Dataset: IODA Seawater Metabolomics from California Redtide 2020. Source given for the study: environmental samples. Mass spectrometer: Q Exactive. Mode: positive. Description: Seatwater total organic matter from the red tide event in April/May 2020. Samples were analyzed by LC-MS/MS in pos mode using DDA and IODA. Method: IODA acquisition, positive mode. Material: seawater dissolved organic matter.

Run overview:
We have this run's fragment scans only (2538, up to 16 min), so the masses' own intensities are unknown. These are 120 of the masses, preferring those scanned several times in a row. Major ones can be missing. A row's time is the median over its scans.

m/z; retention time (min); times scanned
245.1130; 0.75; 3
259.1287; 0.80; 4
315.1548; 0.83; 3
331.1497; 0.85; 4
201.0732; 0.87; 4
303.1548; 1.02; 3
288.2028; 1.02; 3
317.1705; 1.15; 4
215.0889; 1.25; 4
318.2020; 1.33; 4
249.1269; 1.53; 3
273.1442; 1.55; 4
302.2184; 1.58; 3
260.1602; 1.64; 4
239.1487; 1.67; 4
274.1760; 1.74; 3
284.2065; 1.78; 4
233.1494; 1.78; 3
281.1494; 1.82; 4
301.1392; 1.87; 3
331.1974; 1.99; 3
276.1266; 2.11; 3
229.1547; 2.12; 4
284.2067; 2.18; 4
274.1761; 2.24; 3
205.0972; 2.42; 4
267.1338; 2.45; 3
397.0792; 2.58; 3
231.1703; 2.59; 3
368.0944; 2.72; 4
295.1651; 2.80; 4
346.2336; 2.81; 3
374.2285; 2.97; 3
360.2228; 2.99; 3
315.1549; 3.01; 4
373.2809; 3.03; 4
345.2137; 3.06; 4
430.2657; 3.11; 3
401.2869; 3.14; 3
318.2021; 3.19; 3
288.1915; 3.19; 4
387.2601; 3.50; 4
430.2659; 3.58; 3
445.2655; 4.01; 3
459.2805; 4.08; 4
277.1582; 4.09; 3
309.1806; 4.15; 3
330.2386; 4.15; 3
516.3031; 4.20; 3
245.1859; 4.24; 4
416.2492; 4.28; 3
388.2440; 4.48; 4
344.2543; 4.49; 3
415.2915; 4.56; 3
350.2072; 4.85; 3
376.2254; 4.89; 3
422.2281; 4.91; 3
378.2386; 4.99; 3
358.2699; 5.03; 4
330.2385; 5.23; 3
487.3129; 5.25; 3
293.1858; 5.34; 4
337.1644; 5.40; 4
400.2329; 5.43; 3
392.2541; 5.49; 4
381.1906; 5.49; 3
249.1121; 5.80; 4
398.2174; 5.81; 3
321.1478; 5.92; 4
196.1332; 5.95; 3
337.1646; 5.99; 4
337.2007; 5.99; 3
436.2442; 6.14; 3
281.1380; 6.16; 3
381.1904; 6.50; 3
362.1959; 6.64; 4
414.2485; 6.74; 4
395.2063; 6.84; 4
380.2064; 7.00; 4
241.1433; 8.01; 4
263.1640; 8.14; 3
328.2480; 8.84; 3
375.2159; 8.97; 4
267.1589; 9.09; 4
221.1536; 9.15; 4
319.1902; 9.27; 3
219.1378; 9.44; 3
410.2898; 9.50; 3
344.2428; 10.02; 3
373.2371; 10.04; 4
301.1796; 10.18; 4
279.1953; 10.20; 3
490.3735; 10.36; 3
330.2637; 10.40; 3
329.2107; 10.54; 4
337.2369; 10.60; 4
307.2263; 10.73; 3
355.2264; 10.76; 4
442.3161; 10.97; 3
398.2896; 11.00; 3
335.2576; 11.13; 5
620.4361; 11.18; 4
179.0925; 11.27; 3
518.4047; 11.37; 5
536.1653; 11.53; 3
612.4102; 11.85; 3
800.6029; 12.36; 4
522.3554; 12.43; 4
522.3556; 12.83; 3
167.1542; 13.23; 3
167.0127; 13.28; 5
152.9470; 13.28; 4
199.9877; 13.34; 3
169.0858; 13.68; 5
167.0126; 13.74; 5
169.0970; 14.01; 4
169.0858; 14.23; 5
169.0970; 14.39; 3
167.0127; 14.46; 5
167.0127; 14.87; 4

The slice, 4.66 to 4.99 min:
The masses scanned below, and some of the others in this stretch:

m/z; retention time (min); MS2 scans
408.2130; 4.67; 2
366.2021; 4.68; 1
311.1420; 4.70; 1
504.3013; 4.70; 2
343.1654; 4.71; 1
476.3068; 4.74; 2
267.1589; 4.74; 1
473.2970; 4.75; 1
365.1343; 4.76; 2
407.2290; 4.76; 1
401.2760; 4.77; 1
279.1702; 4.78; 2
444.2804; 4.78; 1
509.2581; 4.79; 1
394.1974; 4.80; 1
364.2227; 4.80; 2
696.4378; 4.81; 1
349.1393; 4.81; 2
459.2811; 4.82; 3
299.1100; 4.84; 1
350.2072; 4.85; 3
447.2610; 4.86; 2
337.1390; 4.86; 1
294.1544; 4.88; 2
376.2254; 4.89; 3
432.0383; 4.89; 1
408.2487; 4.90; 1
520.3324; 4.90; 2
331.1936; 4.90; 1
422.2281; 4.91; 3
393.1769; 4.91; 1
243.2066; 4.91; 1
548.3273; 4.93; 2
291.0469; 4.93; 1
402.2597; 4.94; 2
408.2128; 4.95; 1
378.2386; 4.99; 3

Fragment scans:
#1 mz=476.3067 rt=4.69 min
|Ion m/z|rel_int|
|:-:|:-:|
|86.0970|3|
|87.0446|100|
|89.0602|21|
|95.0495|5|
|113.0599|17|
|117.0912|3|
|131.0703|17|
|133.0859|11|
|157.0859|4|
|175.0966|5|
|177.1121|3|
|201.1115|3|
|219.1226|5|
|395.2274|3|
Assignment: Likely decaethylene glycol, OCCOCCOCCOCCOCCOCCOCCOCCOCCOCCO (C20H42O11, [M+NH4]+). Confidence 0.73. Class: Organooxygen compounds.
Ranked candidates for C20H42O11 [M+NH4]+:
- decaethylene glycol, OCCOCCOCCOCCOCCOCCOCCOCCOCCOCCO: 0.73
- COC(COCCOCCOCCOCCOCCOCCOCCOCCO)OC: 0.03
- not listed: 0.24
Peak formulas, by exact mass:
- 87.0446 C4H7O2+
- 89.0602 C4H9O2+
- 95.0495 C6H7O+
- 113.0599 C6H9O2+
- 131.0703 C6H11O3+
- 175.0966 C8H15O4+
- 219.1226 C10H19O5+

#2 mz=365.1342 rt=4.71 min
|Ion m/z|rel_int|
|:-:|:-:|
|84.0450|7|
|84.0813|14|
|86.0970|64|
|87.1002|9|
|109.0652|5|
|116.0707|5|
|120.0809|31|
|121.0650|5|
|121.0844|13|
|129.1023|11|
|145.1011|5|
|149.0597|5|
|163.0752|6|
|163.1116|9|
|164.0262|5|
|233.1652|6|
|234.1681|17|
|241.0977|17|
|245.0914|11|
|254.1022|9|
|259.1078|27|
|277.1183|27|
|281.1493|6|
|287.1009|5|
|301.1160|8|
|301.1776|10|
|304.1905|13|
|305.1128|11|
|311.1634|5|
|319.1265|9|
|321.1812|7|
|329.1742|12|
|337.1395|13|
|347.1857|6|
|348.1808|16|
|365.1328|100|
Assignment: Tentative composition C17H21N2O7+. Confidence 0.82.
Peak formulas, by exact mass:
- 84.0450 C4H6NO+
- 84.0813 C5H10N+
- 86.0970 C5H12N+
- 109.0652 C7H9O+
- 116.0707 C5H10NO2+
- 120.0809 C8H10N+
- 121.0650 C8H9O+
- 129.1023 C6H13N2O+
- 149.0597 C9H9O2+
- 163.0752 C10H11O2+
- 163.1116 C11H15O+
- 233.1652 C14H21N2O+ loss of C3O6
- 241.0977 C14H13N2O2+ loss of C3H8O5
- 245.0914 C13H13N2O3+ loss of C4H8O4
- 254.1022 C12H16NO5+ loss of C5H5NO2
- 259.1078 C14H15N2O3+ loss of C3H6O4
- 277.1183 C14H17N2O4+ loss of C3H4O3
- 281.1493 C14H21N2O4+ loss of C3O3
- 301.1160 C13H19NO7+•
- 305.1128 C15H17N2O5+ loss of C2H4O2
- 337.1395 C16H21N2O6+ loss of CO
- 365.1328 C17H21N2O7+ precursor

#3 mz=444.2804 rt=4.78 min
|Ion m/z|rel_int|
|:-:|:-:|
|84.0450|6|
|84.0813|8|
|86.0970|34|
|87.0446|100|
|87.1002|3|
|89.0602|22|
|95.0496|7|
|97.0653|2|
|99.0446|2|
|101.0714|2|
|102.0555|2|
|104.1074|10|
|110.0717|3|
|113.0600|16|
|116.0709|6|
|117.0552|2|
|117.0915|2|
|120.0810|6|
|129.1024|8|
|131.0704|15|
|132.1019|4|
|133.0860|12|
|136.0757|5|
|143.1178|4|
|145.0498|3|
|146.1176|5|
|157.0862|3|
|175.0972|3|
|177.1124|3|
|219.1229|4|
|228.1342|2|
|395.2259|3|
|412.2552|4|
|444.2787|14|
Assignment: Composition C19H42NO10+; not identified further. A better scan would help confirm this. Confidence 0.93.
Peak formulas, by exact mass:
- 87.0446 C4H7O2+
- 89.0602 C4H9O2+
- 95.0496 C6H7O+
- 113.0600 C6H9O2+
- 131.0704 C6H11O3+
- 219.1229 C10H19O5+
- 412.2552 C18H38NO9+ loss of CH4O
- 444.2787 C19H42NO10+ precursor

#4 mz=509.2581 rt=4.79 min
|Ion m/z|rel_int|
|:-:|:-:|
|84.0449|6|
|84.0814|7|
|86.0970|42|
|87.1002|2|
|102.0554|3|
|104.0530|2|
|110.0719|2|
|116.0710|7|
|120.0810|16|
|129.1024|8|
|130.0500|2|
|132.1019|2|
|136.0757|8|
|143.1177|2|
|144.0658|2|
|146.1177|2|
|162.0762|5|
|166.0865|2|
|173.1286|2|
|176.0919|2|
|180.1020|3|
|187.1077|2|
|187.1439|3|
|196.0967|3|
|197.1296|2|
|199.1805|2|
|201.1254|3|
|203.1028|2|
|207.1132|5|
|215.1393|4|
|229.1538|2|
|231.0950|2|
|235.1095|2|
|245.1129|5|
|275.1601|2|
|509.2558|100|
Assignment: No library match. No confident formula. Fragments with one fitting formula: 166.0865 C9H12NO2+, 162.0762 C6H12NO4+, 144.0658 C6H10NO3+, 136.0757 C8H10NO+, 129.1024 C6H13N2O+, 120.0810 C8H10N+, 116.0710 C5H10NO2+, 102.0554 C4H8NO2+, 86.0970 C5H12N+, 84.0449 C4H6NO+. Possible markers: 136.0757 (tyrosine immonium), 120.0810 (phenylalanine immonium), 86.0970 (leucine or isoleucine immonium).

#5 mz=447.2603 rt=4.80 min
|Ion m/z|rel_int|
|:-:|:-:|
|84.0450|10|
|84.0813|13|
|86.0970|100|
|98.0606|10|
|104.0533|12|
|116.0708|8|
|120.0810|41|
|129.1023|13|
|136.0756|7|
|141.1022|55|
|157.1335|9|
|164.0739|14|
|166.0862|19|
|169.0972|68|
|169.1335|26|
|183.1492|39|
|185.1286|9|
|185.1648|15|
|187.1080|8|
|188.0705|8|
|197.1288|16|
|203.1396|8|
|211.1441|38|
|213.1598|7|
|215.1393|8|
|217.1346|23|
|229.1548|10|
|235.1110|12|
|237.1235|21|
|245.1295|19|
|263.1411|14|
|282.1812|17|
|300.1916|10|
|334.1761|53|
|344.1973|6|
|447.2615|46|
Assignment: Likely formula C23H34N4O5 ([M+H]+, ion C23H35N4O5+). Confidence 0.79.
Ranked candidates for C23H34N4O5 [M+H]+:
- CC(C)CC(N)C(=O)N1CCCC1C(=O)NC(C)C(=O)NC(Cc1ccccc1)C(=O)O (in silico): 0.08
- CCC(C)C(N)C(=O)N1CCCC1C(=O)NC(C)C(=O)NC(Cc1ccccc1)C(=O)O (in silico): 0.04
- not listed: 0.88
Peak formulas, by exact mass:
- 84.0450 C4H6NO+
- 84.0813 C5H10N+
- 86.0970 C5H12N+
- 98.0606 C5H8NO+
- 116.0708 C5H10NO2+
- 120.0810 C8H10N+
- 129.1023 C6H13N2O+
- 136.0756 C8H10NO+
- 141.1022 C7H13N2O+
- 157.1335 C8H17N2O+
- 166.0862 C9H12NO2+
- 169.0972 C8H13N2O2+
- 169.1335 C9H17N2O+
- 183.1492 C10H19N2O+
- 185.1286 C9H17N2O2+
- 185.1648 C10H21N2O+
- 187.1080 C8H15N2O3+
- 188.0705 C11H10NO2+
- 197.1288 C10H17N2O2+
- 203.1396 C9H19N2O3+
- 211.1441 C11H19N2O2+
- 213.1598 C11H21N2O2+
- 215.1393 C10H19N2O3+
- 217.1346 C13H17N2O+
- 229.1548 C11H21N2O3+
- 235.1110 C15H13N3+•
- 237.1235 C12H17N2O3+
- 245.1295 C14H17N2O2+
- 282.1812 C14H24N3O3+ loss of C9H11NO2
- 300.1916 C14H26N3O4+ loss of C9H9NO
- 334.1761 C17H24N3O4+ loss of C6H11NO
- 344.1973 C19H26N3O3+ loss of C4H9NO2
- 447.2615 C23H35N4O5+ precursor

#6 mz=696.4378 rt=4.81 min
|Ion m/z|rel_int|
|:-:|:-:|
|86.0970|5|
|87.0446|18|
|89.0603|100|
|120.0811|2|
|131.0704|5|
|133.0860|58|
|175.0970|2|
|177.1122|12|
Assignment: Likely HO-PEG15-OH, OCCOCCOCCOCCOCCOCCOCCOCCOCCOCCOCCOCCOCCOCCOCCO (C30H62O16, [M+NH4]+). Confidence 0.89.
Ranked candidates for C30H62O16 [M+NH4]+:
- HO-PEG15-OH, OCCOCCOCCOCCOCCOCCOCCOCCOCCOCCOCCOCCOCCOCCOCCO: 0.89
- not listed: 0.11
Peak formulas, by exact mass:
- 87.0446 C4H7O2+
- 89.0603 C4H9O2+
- 131.0704 C6H11O3+
- 177.1122 C8H17O4+

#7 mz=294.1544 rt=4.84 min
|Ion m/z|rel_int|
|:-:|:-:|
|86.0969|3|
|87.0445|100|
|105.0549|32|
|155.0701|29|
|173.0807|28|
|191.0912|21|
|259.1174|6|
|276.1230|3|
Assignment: [M+NH4]+ of C12H20O7; best candidate, uncertain: 3R-[3R-(3R-Hydroxybutyryloxy)-butyryloxy)buteric acid, CC(O)CC(=O)OC(C)CC(=O)OC(C)CC(=O)O. Confidence 0.70.
Ranked candidates for C12H20O7 [M+NH4]+:
- 3R-[3R-(3R-Hydroxybutyryloxy)-butyryloxy)buteric acid, CC(O)CC(=O)OC(C)CC(=O)OC(C)CC(=O)O: 0.70
- not listed: 0.30
Peak formulas, by exact mass:
- 87.0445 C4H7O2+
- 105.0549 C4H9O3+ loss of C8H15NO4
- 155.0701 C8H11O3+
- 173.0807 C8H13O4+ loss of C4H11NO3
- 191.0912 C8H15O5+ loss of C4H9NO2
- 259.1174 C12H19O6+ loss of H2O + NH3

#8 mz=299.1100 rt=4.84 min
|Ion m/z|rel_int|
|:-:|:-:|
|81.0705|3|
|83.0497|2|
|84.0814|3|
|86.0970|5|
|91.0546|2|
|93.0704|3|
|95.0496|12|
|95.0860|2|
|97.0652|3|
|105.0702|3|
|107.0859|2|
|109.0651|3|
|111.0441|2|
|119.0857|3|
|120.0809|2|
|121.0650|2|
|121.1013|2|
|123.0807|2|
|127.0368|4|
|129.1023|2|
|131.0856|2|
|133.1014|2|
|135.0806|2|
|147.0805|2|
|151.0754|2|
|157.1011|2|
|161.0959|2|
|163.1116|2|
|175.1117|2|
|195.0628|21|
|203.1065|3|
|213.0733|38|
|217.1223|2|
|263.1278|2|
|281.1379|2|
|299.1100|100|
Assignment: Appears at about the same time as scan 7, and together they fit one molecule, C12H20O7, as [M+NH4]+ there and [M+Na]+ here. From this scan alone: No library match. No confident formula. Fragments with one fitting formula: 161.0959 C11H13O+, 157.1011 C12H13+, 129.1023 C6H13N2O+, 121.0650 C8H9O+, 120.0809 C8H10N+, 119.0857 C9H11+, 111.0441 C6H7O2+, 109.0651 C7H9O+, 107.0859 C8H11+, 105.0702 C8H9+, 97.0652 C6H9O+, 95.0860 C7H11+, 95.0496 C6H7O+, 93.0704 C7H9+, 91.0546 C7H7+, 86.0970 C5H12N+.

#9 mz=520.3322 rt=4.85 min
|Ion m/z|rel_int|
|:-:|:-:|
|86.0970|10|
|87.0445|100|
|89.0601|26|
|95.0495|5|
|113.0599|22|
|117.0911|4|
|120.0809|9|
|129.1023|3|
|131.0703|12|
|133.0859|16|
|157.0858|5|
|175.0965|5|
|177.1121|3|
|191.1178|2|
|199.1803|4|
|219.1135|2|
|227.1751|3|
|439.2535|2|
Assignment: Likely undecaethylene glycol, OCCOCCOCCOCCOCCOCCOCCOCCOCCOCCOCCO (C22H46O12, [M+NH4]+). Confidence 0.70. Class: Organooxygen compounds.
Ranked candidates for C22H46O12 [M+NH4]+:
- undecaethylene glycol, OCCOCCOCCOCCOCCOCCOCCOCCOCCOCCOCCO: 0.70
- not listed: 0.30
Peak formulas, by exact mass:
- 87.0445 C4H7O2+
- 89.0601 C4H9O2+
- 95.0495 C6H7O+
- 113.0599 C6H9O2+
- 131.0703 C6H11O3+
- 157.0858 C8H13O3+
- 175.0965 C8H15O4+

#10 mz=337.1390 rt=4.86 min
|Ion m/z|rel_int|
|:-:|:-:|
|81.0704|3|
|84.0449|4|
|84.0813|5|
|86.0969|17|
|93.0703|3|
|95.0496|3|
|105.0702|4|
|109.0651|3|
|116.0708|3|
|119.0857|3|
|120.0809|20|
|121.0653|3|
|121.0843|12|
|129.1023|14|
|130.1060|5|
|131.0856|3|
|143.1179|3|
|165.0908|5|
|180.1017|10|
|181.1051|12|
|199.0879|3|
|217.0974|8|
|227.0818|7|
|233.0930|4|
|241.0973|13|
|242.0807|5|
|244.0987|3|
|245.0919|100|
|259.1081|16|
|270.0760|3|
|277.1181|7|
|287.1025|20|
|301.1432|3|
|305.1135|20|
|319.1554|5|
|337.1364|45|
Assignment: Tentative composition C16H21N2O6+. Confidence 0.82.
Peak formulas, by exact mass:
- 84.0449 C4H6NO+
- 84.0813 C5H10N+
- 86.0969 C5H12N+
- 120.0809 C8H10N+
- 129.1023 C6H13N2O+
- 165.0908 C10H13O2+ loss of C6H8N2O4
- 180.1017 C10H14NO2+ loss of C6H7NO4
- 217.0974 C12H13N2O2+ loss of C4H8O4
- 227.0818 C13H11N2O2+
- 241.0973 C14H13N2O2+
- 242.0807 C14H12NO3+
- 245.0919 C13H13N2O3+ loss of C3H8O3
- 259.1081 C14H15N2O3+ loss of C2H6O3
- 277.1181 C14H17N2O4+ loss of C2H4O2
- 287.1025 C15H15N2O4+
- 305.1135 C15H17N2O5+ loss of CH4O
- 337.1364 C16H21N2O6+ precursor

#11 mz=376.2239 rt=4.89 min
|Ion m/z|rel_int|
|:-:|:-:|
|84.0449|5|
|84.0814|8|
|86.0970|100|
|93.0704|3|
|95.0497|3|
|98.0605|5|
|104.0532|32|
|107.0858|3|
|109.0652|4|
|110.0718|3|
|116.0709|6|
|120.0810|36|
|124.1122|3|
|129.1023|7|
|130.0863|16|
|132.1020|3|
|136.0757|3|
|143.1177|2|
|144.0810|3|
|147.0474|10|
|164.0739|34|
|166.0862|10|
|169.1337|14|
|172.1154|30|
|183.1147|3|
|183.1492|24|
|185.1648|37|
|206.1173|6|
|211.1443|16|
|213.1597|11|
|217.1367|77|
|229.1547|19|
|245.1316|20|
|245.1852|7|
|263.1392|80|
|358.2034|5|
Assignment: Likely formula C20H29N3O4 ([M+H]+, ion C20H30N3O4+). A better scan would help confirm this. Confidence 0.89.
Ranked candidates for C20H29N3O4 [M+H]+:
- COC(=O)C(Cc1ccccc1)NC(=O)C(NC(=O)C1CCCN1)C(C)C (in silico): 0.06
- COC(=O)C(Cc1ccccc1)NC(=O)C1CCCN1C(=O)C(N)C(C)C (in silico): 0.04
- not listed: 0.90
Peak formulas, by exact mass:
- 84.0449 C4H6NO+
- 84.0814 C5H10N+
- 86.0970 C5H12N+
- 98.0605 C5H8NO+
- 116.0709 C5H10NO2+
- 120.0810 C8H10N+
- 129.1023 C6H13N2O+
- 130.0863 C6H12NO2+
- 166.0862 C9H12NO2+
- 169.1337 C9H17N2O+
- 183.1492 C10H19N2O+ loss of C10H11NO3
- 185.1648 C10H21N2O+ loss of C10H9NO3
- 206.1173 C12H16NO2+ loss of C8H14N2O2
- 211.1443 C11H19N2O2+ loss of C9H11NO2
- 213.1597 C11H21N2O2+ loss of C9H9NO2
- 229.1547 C11H21N2O3+ loss of C9H9NO
- 263.1392 C14H19N2O3+ loss of C6H11NO

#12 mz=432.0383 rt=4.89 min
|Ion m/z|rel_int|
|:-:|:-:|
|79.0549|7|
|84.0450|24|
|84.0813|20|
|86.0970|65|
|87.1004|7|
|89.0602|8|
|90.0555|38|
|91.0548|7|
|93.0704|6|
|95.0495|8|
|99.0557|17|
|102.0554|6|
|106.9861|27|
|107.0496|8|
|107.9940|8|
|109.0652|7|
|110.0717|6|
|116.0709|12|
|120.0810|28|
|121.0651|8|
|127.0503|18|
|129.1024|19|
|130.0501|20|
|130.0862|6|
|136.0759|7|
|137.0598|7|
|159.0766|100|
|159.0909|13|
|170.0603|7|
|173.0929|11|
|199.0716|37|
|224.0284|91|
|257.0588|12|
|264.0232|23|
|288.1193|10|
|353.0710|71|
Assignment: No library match. No confident formula. Fragments with one fitting formula: 159.0766 C6H11N2O3+, 137.0598 C8H9O2+, 136.0759 C8H10NO+, 130.0862 C6H12NO2+, 130.0501 C5H8NO3+, 129.1024 C6H13N2O+, 127.0503 C5H7N2O2+, 121.0651 C8H9O+, 120.0810 C8H10N+, 116.0709 C5H10NO2+, 110.0717 C5H8N3+, 109.0652 C7H9O+, 107.0496 C7H7O+, 102.0554 C4H8NO2+, 99.0557 C4H7N2O+, 95.0495 C6H7O+, 93.0704 C7H9+, 90.0555 C3H8NO2+, 89.0602 C4H9O2+, 84.0813 C5H10N+. Possible markers: 120.0810 (phenylalanine immonium), 84.0813 (lysine or pipecolate immonium).

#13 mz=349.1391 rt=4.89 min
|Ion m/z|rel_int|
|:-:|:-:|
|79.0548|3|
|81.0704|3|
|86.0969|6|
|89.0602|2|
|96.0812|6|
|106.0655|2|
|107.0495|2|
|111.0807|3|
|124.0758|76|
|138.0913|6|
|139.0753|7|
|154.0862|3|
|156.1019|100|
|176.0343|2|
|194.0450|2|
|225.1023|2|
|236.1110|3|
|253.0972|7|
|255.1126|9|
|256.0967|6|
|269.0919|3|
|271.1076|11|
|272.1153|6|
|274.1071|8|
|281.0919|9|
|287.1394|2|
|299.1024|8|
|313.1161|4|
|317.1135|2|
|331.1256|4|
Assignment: Likely formula C17H20N2O6 ([M+H]+, ion C17H21N2O6+). A better scan would help confirm this. Confidence 0.79.
Peak formulas, by exact mass:
- 86.0969 C5H12N+
- 96.0812 C6H10N+
- 124.0758 C7H10NO+
- 138.0913 C8H12NO+
- 139.0753 C8H11O2+
- 156.1019 C8H14NO2+ loss of C9H7NO4
- 253.0972 C15H13N2O2+
- 255.1126 C15H15N2O2+ loss of C2H6O4
- 256.0967 C15H14NO3+ loss of C2H7NO3
- 271.1076 C15H15N2O3+ loss of C2H6O3
- 274.1071 C15H16NO4+ loss of C2H5NO2
- 281.0919 C16H13N2O3+
- 299.1024 C16H15N2O4+

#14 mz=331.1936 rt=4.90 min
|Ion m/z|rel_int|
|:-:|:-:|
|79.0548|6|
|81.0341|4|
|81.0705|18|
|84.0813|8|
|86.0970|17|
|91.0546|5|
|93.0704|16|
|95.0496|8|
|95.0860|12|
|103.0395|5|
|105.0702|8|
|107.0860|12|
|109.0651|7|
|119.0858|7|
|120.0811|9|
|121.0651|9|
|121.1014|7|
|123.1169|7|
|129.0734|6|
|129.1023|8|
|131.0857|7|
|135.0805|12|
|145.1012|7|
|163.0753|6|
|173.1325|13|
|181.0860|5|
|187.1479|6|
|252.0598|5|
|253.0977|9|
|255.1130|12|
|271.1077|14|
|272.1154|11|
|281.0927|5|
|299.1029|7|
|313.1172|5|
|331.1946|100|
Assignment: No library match. No confident formula. Fragments with one fitting formula: 173.1325 C13H17+, 129.1023 C6H13N2O+, 123.1169 C9H15+, 121.0651 C8H9O+, 120.0811 C8H10N+, 119.0858 C9H11+, 109.0651 C7H9O+, 107.0860 C8H11+, 105.0702 C8H9+, 103.0395 C4H7O3+, 95.0860 C7H11+, 95.0496 C6H7O+, 93.0704 C7H9+, 91.0546 C7H7+, 84.0813 C5H10N+, 81.0341 C5H5O+. Possible markers: 120.0811 (phenylalanine immonium), 91.0546 (benzyl or tropylium), 84.0813 (lysine or pipecolate immonium).

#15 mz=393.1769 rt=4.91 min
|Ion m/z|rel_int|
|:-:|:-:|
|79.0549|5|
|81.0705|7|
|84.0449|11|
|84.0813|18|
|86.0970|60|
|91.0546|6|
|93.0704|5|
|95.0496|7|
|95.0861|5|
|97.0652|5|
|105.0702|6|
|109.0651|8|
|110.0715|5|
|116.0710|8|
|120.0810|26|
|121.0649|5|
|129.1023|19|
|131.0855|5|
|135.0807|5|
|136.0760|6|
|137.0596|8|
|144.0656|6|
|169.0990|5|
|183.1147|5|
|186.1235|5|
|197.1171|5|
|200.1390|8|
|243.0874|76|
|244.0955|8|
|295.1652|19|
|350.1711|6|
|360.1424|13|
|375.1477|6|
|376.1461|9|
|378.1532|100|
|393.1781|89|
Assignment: Likely formula C18H24N4O6 ([M+H]+, ion C18H25N4O6+). Confidence 0.76.
Ranked candidates for C18H24N4O6 [M+H]+:
- Cc1cc2c(cc1C)N(CC(O)C(O)C(O)CO)c1[nH]c(=O)[nH]c(=O)c1N2C: 0.50
- not listed: 0.50
Peak formulas, by exact mass:
- 79.0549 C6H7+
- 81.0705 C6H9+
- 84.0449 C4H6NO+
- 84.0813 C5H10N+
- 86.0970 C5H12N+
- 91.0546 C7H7+
- 93.0704 C7H9+
- 95.0496 C6H7O+
- 95.0861 C7H11+
- 97.0652 C6H9O+
- 105.0702 C8H9+
- 109.0651 C7H9O+
- 110.0715 C5H8N3+
- 116.0710 C5H10NO2+
- 120.0810 C8H10N+
- 121.0649 C8H9O+
- 129.1023 C6H13N2O+
- 136.0760 C8H10NO+
- 137.0596 C8H9O2+
- 144.0656 C6H10NO3+
- 186.1235 C8H16N3O2+
- 197.1171 C11H17O3+ loss of C7H8N4O3
- 200.1390 C9H18N3O2+ loss of C9H7NO4
- 295.1652 C15H23N2O4+ loss of C3H2N2O2
- 350.1711 C17H24N3O5+ loss of HNCO
- 360.1424 C17H20N4O5+•
- 378.1532 C17H22N4O6+•
- 393.1781 C18H25N4O6+ precursor

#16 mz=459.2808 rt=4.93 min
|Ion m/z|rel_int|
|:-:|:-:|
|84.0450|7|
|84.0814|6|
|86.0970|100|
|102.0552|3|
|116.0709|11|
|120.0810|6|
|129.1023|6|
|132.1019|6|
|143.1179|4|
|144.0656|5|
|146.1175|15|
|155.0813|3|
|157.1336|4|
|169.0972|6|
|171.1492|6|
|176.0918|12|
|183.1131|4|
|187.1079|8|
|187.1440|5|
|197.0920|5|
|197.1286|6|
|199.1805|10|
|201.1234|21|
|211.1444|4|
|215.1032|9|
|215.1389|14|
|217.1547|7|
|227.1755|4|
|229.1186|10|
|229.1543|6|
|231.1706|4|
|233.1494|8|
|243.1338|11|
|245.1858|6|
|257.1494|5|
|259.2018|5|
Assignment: [M+H]+ of C21H38N4O7; a weak lead is CCC(C)C(N)C(=O)NC(CC(C)C)C(=O)NC(CC(=O)O)C(=O)NC(C(=O)O)C(C)C or something close to it. Confidence 0.51. Class: Polypeptides.
Peak formulas, by exact mass:
- 84.0450 C4H6NO+
- 84.0814 C5H10N+
- 86.0970 C5H12N+
- 116.0709 C5H10NO2+
- 120.0810 C8H10N+
- 129.1023 C6H13N2O+
- 132.1019 C6H14NO2+
- 144.0656 C6H10NO3+
- 146.1175 C7H16NO2+
- 157.1336 C8H17N2O+
- 169.0972 C8H13N2O2+
- 171.1492 C9H19N2O+
- 176.0918 C7H14NO4+
- 187.1079 C8H15N2O3+
- 187.1440 C9H19N2O2+
- 197.0920 C9H13N2O3+
- 197.1286 C10H17N2O2+
- 199.1805 C11H23N2O+
- 201.1234 C9H17N2O3+
- 215.1032 C9H15N2O4+
- 215.1389 C10H19N2O3+
- 217.1547 C10H21N2O3+
- 229.1186 C10H17N2O4+
- 229.1543 C11H21N2O3+
- 233.1494 C10H21N2O4+
- 243.1338 C11H19N2O4+
- 245.1858 C12H25N2O3+
- 257.1494 C12H21N2O4+
- 259.2018 C13H27N2O3+

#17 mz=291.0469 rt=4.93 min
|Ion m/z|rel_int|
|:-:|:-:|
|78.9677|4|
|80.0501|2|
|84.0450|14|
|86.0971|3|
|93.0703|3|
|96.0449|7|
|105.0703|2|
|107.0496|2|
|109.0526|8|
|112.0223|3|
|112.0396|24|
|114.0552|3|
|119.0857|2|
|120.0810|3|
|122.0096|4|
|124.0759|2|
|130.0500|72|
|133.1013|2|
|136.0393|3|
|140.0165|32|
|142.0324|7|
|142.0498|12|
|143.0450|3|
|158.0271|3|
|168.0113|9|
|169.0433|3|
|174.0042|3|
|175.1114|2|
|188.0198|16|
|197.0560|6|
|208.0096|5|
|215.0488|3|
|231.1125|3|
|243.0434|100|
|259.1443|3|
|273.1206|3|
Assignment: Likely formula C10H14N2O4S2 ([M+H]+, ion C10H15N2O4S2+). Confidence 0.72. Class: Carboxylic acids and derivatives.
Peak formulas, by exact mass:
- 84.0450 C4H6NO+
- 96.0449 C5H6NO+ loss of C5H9NO3S2
- 112.0396 C5H6NO2+ loss of C5H9NO2S2
- 130.0500 C5H8NO3+ loss of C5H7NOS2
- 140.0165 C6H6NOS+ loss of C4H9NO3S
- 142.0324 C6H8NOS+ loss of C4H7NO3S
- 142.0498 C6H8NO3+ loss of C4H7NOS2
- 168.0113 C7H6NO2S+ loss of C3H9NO2S
- 188.0198 C7H10NOS2+ loss of C3H5NO3
- 197.0560 C8H9N2O4+ loss of C2H6S2
- 208.0096 C6H10NO3S2+ loss of C4H5NO
- 243.0434 C9H11N2O4S+ loss of CH4S

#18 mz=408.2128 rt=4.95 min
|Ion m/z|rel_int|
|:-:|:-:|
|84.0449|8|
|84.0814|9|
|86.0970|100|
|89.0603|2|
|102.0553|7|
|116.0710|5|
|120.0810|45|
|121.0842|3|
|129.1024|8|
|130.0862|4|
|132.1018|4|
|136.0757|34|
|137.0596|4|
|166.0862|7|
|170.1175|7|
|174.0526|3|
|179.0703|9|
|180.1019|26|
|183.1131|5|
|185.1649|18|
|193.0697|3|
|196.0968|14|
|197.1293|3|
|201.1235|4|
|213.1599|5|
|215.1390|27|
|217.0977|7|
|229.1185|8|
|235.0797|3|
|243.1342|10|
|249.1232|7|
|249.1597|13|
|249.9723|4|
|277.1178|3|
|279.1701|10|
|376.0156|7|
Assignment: Likely formula C20H29N3O6 ([M+H]+, ion C20H30N3O6+). Confidence 0.95.
Ranked candidates for C20H29N3O6 [M+H]+:
- Glu-Leu-Phe, CC(C)CC(NC(=O)C(N)CCC(=O)O)C(=O)NC(Cc1ccccc1)C(=O)O: 0.08
- Glu-Ile-Phe, CCC(C)C(NC(=O)C(N)CCC(=O)O)C(=O)NC(Cc1ccccc1)C(=O)O: 0.03
- not listed: 0.89
Peak formulas, by exact mass:
- 84.0449 C4H6NO+
- 84.0814 C5H10N+
- 86.0970 C5H12N+
- 102.0553 C4H8NO2+
- 116.0710 C5H10NO2+
- 120.0810 C8H10N+
- 129.1024 C6H13N2O+
- 130.0862 C6H12NO2+
- 136.0757 C8H10NO+
- 137.0596 C8H9O2+
- 166.0862 C9H12NO2+
- 170.1175 C9H16NO2+
- 179.0703 C10H11O3+
- 180.1019 C10H14NO2+
- 183.1131 C9H15N2O2+
- 185.1649 C10H21N2O+
- 196.0968 C10H14NO3+
- 213.1599 C11H21N2O2+ loss of C9H9NO4
- 215.1390 C10H19N2O3+ loss of C10H11NO3
- 217.0977 C12H13N2O2+ loss of C8H17NO4
- 229.1185 C10H17N2O4+ loss of C10H13NO2
- 243.1342 C11H19N2O4+ loss of C9H11NO2
- 249.1232 C13H17N2O3+ loss of C7H13NO3
- 249.1597 C14H21N2O2+ loss of C6H9NO4
- 279.1701 C15H23N2O3+ loss of C5H7NO3

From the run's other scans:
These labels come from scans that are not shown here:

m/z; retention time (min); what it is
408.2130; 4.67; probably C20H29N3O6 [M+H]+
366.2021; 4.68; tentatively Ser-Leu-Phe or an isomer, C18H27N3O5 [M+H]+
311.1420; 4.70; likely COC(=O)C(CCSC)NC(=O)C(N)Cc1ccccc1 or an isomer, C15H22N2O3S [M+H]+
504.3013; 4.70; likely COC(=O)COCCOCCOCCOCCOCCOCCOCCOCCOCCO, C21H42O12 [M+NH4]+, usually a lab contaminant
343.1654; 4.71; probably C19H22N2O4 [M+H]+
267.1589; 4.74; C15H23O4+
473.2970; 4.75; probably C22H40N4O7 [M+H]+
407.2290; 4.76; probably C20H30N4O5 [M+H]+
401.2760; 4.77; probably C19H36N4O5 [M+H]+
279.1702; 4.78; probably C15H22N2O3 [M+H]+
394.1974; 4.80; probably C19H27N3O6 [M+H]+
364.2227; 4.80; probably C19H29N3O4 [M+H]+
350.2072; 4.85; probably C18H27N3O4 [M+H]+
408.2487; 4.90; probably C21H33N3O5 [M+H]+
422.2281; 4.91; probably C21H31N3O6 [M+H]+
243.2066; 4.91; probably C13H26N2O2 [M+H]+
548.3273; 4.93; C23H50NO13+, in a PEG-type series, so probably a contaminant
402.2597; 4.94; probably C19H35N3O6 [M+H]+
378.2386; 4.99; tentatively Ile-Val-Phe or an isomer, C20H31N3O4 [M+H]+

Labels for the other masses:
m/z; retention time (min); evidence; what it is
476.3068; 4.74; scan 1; likely decaethylene glycol, C20H42O11 [M+NH4]+, usually a lab contaminant
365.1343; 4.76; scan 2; tentatively C17H21N2O7+
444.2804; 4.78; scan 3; probably C19H42NO10+, in a PEG-type series, so probably a contaminant
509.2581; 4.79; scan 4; unknown
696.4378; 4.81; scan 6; likely HO-PEG15-OH, C30H62O16 [M+NH4]+, usually a lab contaminant
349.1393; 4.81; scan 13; probably C17H20N2O6 [M+H]+
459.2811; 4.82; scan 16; tentatively CCC(C)C(N)C(=O)NC(CC(C)C)C(=O)NC(CC(=O)O)C(=O)NC(C(=O)O)C(C)C or an isomer, C21H38N4O7 [M+H]+
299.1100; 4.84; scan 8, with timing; probably [M+Na]+ of the molecule that gives 294.1544 (C12H20O7)
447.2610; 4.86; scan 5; probably C23H34N4O5 [M+H]+
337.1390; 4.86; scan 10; tentatively C16H21N2O6+
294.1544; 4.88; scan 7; tentatively 3R-[3R-(3R-Hydroxybutyryloxy)-butyryloxy)buteric acid, C12H20O7 [M+NH4]+
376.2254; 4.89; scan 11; probably C20H29N3O4 [M+H]+
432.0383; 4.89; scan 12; unknown
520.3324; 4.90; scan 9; likely undecaethylene glycol, C22H46O12 [M+NH4]+, usually a lab contaminant
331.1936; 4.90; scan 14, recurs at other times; unknown (perhaps background, or a peak's tail)
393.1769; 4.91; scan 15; probably C18H24N4O6 [M+H]+
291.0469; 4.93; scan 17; probably C10H14N2O4S2 [M+H]+
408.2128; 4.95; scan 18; probably C20H29N3O6 [M+H]+

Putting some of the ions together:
- At 4.88 min, 2 masses probably come from one molecule, tentatively 3R-[3R-(3R-Hydroxybutyryloxy)-butyryloxy)buteric acid (C12H20O7): 294.1544 [M+NH4]+ and 299.1100 [M+Na]+.